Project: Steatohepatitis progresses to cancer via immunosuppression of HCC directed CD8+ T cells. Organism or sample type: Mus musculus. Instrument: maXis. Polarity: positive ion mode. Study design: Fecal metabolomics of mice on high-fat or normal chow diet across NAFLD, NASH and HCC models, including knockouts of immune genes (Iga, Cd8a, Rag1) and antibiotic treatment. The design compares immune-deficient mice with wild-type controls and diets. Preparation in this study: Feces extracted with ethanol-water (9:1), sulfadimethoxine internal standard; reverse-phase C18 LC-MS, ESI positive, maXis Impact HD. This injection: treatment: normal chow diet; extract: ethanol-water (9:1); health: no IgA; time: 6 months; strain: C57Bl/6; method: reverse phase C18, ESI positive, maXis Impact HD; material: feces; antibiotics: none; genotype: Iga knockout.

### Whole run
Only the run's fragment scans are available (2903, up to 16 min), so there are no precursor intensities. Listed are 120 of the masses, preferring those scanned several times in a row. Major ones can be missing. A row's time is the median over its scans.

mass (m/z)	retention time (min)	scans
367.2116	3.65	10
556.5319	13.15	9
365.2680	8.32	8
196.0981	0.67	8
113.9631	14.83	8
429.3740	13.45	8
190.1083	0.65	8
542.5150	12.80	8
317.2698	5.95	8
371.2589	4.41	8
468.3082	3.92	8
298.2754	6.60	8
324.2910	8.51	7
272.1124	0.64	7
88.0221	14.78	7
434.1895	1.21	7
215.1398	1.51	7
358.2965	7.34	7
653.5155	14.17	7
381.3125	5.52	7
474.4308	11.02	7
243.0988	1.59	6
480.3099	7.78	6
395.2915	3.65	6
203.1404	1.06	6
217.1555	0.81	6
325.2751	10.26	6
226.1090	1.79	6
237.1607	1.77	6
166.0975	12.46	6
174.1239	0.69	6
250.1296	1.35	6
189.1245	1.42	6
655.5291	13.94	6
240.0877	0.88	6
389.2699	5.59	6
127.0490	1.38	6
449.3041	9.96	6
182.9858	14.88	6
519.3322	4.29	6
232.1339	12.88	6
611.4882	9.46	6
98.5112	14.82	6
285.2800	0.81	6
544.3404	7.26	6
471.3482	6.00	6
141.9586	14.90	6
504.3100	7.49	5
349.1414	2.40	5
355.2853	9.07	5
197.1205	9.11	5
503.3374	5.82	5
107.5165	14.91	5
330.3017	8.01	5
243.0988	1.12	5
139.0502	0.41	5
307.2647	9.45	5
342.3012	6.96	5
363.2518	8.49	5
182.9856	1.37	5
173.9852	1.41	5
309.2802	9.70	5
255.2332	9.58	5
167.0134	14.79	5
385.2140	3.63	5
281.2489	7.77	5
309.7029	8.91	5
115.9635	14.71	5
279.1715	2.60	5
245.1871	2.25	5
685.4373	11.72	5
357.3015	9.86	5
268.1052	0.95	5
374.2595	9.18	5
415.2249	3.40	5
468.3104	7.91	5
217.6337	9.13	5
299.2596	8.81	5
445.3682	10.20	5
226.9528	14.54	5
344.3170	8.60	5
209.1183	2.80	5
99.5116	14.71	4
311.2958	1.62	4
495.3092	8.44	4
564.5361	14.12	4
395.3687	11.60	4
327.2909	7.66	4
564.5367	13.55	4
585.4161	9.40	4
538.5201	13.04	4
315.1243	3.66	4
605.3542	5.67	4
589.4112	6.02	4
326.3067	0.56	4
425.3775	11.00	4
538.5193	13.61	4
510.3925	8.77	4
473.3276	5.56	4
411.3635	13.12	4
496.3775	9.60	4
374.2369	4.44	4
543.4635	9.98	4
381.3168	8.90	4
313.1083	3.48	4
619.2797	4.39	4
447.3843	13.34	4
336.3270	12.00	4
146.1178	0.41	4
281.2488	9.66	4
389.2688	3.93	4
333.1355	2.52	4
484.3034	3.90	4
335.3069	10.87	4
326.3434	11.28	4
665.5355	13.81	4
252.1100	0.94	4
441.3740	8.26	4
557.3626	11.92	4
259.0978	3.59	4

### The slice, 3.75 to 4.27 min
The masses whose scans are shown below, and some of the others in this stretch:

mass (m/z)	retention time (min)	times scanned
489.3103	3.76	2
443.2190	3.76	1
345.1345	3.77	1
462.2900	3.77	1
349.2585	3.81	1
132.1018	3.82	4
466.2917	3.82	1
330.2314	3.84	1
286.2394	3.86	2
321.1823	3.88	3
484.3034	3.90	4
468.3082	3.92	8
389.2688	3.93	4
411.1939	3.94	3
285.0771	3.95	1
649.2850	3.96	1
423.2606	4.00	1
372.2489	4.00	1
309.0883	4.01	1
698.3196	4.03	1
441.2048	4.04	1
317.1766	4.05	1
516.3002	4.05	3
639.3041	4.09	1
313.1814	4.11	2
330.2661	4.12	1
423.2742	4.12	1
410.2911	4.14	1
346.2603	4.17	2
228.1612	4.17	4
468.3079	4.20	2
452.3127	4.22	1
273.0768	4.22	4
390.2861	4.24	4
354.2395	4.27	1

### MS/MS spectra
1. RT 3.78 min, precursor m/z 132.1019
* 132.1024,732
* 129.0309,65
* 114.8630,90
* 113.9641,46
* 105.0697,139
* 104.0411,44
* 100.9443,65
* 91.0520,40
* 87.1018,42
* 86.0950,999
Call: The ion is C6H14NO2+. A better scan would help confirm this.

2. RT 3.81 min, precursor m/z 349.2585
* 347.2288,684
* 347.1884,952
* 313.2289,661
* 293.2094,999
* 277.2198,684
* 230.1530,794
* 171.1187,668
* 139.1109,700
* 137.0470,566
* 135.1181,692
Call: Ion formula probably C18H37O6+. A better scan would help confirm this. Some main peaks are unassigned, so the spectrum may be mixed.

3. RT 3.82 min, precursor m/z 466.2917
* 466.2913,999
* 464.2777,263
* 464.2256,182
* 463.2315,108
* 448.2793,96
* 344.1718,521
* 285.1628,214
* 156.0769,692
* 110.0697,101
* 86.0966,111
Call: Precursor loses H2O to 448.2793. Fragments with one fitting formula: 86.0966 C5H12N+. Commonly read as 86.0966 (leucine or isoleucine immonium), though other structures fit.

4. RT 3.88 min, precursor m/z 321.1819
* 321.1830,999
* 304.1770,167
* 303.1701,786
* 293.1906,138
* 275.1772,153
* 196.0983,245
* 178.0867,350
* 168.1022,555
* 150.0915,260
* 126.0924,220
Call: Precursor loses H2O to 303.1701. Tentative formulas, best first: C17H25N2O4+, score 0.95. The first would be C17H24N2O4 as [M+H]+. Under C17H25N2O4+: fragment formulas: 303.1701 C17H23N2O3+, 178.0867 C10H12NO2+, 168.1022 C9H14NO2+, 150.0915 C9H12NO+.

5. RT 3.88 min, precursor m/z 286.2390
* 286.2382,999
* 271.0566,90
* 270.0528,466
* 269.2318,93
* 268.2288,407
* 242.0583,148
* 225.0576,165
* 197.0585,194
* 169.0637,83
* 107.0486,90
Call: The ion is C16H32NO3+. A better scan would help confirm this.

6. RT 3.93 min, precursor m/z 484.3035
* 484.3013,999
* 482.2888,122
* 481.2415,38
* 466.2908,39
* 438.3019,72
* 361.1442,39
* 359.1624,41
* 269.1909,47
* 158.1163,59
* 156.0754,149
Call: Precursor loses H2O to 466.2908.

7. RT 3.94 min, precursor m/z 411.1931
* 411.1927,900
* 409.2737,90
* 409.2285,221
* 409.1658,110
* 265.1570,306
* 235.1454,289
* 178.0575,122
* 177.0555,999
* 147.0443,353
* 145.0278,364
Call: Ion C23H27N2O5+, likely [M+H]+ of C23H26N2O5; structure open.

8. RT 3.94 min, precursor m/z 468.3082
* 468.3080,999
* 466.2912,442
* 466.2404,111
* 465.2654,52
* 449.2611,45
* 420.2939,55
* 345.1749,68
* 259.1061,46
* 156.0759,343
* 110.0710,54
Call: Ion formula probably C24H42N3O6+.

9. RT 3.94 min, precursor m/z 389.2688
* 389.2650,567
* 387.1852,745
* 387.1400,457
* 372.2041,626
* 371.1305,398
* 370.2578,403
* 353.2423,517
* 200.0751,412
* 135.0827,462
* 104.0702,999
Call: Fragments with one fitting formula: 104.0702 C4H10NO2+.

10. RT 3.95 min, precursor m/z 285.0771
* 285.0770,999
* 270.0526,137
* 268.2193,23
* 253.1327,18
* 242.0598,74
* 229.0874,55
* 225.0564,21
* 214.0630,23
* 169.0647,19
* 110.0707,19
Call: The ion is C16H13O5+.

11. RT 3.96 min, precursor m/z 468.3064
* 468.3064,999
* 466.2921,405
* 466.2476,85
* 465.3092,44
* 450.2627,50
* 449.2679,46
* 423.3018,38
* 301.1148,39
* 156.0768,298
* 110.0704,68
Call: Ion formula probably C24H42N3O6+. A better scan would help confirm this.

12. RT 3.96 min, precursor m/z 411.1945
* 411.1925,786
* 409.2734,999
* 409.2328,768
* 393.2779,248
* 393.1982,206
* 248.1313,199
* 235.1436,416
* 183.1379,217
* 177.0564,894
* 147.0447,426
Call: Ion formula probably C23H27N2O5+. A better scan would help confirm this.

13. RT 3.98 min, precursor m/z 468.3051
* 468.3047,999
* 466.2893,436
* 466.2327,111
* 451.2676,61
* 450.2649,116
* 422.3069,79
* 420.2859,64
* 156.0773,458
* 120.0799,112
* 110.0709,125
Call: Fragments with one fitting formula: 120.0799 C8H10N+, 110.0709 C5H8N3+. Commonly read as 120.0799 (phenylalanine immonium), 110.0709 (histidine immonium), though other structures fit.

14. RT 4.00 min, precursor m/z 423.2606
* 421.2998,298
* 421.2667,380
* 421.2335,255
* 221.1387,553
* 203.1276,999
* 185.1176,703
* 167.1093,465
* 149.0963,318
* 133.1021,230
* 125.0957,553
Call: Fragments with one fitting formula: 149.0963 C10H13O+, 125.0957 C8H13O+.

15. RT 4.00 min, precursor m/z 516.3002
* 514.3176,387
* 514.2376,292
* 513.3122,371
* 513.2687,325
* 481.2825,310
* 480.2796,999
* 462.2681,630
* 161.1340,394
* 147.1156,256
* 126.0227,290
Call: The ion is C26H46NO7S+.

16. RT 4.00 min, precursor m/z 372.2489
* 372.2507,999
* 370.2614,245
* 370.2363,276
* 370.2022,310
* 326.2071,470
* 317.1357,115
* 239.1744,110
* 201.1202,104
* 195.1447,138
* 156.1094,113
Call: Unassigned.

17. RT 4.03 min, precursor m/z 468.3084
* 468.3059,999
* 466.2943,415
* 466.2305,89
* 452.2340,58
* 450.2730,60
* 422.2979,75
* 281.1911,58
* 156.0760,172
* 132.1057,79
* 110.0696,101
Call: Ion formula probably C24H42N3O6+. A better scan would help confirm this.

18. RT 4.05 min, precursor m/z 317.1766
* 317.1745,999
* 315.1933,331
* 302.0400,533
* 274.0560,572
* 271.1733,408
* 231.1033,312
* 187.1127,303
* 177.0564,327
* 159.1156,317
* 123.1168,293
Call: Ion formula probably C19H25O4+. A better scan would help confirm this.

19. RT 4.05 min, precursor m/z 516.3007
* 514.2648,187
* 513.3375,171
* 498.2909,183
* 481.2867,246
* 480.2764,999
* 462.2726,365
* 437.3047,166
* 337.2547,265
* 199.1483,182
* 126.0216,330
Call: Ion C26H46NO7S+, likely [M+H]+ of C26H45NO7S; structure open.

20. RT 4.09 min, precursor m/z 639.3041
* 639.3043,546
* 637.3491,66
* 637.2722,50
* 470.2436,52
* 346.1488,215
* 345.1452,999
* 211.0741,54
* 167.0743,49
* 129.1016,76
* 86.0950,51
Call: Tentative formulas, best first: C33H43N4O9+, score 0.17.

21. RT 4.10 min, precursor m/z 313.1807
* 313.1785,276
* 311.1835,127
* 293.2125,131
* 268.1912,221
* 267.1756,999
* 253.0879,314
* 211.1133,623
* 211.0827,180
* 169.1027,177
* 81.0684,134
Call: Ion formula probably C20H25O3+.

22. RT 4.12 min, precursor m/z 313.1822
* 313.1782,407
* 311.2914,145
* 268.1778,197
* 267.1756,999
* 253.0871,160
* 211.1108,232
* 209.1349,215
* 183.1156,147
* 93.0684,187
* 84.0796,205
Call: Precursor loses CH2O2 to 267.1756.

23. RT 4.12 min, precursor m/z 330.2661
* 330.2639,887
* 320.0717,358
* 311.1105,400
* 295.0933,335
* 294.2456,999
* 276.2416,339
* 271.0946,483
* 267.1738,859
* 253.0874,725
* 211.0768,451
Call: Ion formula probably C18H36NO4+. A better scan would help confirm this. Some main peaks are unassigned, so the spectrum may be mixed.

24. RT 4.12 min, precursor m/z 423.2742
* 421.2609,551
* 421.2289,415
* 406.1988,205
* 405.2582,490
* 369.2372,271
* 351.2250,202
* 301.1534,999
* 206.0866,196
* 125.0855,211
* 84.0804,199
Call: Fragments with one fitting formula: 84.0804 C5H10N+. Commonly read as 84.0804 (lysine or pipecolate immonium), though other structures fit.

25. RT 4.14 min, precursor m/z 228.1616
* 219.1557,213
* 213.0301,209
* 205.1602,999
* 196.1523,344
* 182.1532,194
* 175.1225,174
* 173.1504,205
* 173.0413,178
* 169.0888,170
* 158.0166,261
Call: No confident match or formula.

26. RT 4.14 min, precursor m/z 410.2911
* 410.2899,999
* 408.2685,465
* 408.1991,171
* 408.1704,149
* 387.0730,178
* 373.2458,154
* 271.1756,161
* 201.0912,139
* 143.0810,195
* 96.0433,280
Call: Fragments with one fitting formula: 143.0810 C6H11N2O2+.

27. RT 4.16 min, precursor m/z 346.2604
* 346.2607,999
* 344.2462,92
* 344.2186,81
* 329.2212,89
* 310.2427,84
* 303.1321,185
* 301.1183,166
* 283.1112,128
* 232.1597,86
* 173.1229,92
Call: Unknown.

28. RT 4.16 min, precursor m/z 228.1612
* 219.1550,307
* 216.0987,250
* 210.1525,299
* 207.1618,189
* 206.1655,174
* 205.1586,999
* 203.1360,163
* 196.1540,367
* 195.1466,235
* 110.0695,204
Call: Ion formula probably C12H22NO3+. A better scan would help confirm this. Some main peaks are unassigned, so the spectrum may be mixed.

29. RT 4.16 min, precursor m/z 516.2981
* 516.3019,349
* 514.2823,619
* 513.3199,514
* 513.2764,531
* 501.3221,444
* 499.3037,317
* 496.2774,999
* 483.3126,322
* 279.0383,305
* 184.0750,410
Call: Unknown.

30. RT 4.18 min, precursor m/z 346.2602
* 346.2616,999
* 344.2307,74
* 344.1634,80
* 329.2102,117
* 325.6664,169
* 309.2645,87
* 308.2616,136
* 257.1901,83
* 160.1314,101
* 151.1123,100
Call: No confident match or formula.

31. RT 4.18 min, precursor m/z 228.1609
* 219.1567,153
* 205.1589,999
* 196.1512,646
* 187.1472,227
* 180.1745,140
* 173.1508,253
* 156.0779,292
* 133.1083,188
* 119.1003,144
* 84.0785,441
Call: Ion formula probably C12H22NO3+. A better scan would help confirm this. Some main peaks are unassigned, so the spectrum may be mixed.

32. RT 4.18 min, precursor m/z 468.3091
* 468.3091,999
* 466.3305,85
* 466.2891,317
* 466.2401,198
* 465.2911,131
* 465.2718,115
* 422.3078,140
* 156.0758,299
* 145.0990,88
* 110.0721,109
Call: Fragments with one fitting formula: 156.0758 C6H10N3O2+.

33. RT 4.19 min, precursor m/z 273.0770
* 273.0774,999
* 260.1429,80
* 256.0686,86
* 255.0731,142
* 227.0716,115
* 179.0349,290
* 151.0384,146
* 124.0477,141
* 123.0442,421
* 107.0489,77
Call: Fragments with one fitting formula: 123.0442 C7H7O2+, 107.0489 C7H7O+.

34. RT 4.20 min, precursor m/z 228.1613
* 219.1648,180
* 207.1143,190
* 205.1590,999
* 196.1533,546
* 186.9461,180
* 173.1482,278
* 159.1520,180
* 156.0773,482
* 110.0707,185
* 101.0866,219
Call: Ion formula probably C12H22NO3+. A better scan would help confirm this. Some main peaks are unassigned, so the spectrum may be mixed.

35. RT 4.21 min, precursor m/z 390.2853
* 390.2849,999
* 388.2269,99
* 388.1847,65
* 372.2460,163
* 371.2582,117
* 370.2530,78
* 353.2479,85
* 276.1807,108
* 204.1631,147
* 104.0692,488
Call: No confident match or formula.

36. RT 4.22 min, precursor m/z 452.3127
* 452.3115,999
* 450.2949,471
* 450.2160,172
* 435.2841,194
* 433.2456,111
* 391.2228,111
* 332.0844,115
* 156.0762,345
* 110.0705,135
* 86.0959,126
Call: Ion formula probably C24H42N3O5+. A better scan would help confirm this.

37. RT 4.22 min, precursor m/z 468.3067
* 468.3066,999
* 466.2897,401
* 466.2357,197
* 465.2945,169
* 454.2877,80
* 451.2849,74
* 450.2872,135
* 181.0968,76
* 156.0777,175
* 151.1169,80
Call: No annotation.

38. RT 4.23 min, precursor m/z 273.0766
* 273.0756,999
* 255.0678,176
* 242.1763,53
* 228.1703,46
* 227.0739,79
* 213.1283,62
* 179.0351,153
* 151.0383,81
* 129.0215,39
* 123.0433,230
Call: The ion is C15H13O5+.

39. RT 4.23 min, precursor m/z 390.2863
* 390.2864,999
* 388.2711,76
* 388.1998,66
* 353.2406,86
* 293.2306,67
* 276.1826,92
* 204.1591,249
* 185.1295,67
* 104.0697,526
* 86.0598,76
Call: Ion formula probably C20H40NO6+.
Peak assignments: 86.0598: C4H8NO+; 104.0697: C4H10NO2+; 204.1591: C10H22NO3+; 293.2306: C15H33O5+ loss of C5H7NO; 390.2864: precursor

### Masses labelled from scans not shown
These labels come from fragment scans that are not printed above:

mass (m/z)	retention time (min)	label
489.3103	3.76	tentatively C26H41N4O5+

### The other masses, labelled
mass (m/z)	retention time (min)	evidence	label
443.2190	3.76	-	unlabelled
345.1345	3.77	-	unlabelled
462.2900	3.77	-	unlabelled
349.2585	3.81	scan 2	tentatively C18H37O6+ (the spectrum may be mixed)
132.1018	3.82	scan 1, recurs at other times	probably C6H14NO2+ (perhaps background, or a peak's tail)
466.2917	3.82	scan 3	unlabelled
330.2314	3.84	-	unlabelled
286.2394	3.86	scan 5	probably C16H32NO3+
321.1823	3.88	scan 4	unlabelled
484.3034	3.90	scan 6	unlabelled
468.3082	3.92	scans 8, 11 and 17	tentatively C24H42N3O6+
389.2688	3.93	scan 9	unlabelled
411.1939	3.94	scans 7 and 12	probably C23H26N2O5 [M+H]+
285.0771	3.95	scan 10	probably C16H13O5+
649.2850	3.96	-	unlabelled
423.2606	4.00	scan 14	unlabelled
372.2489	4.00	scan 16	unlabelled
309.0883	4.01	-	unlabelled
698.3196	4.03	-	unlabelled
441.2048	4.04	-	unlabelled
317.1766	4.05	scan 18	tentatively C19H25O4+
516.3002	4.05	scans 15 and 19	probably C26H45NO7S [M+H]+
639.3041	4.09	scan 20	unlabelled
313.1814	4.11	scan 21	tentatively C20H25O3+
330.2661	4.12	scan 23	tentatively C18H36NO4+ (the spectrum may be mixed)
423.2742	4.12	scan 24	unlabelled
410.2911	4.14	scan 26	unlabelled
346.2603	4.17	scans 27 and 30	unlabelled
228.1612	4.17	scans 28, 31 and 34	tentatively C12H22NO3+ (the spectrum may be mixed)
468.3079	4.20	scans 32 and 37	unlabelled
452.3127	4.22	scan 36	tentatively C24H42N3O5+
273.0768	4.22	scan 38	probably C15H13O5+
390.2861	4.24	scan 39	tentatively C20H40NO6+
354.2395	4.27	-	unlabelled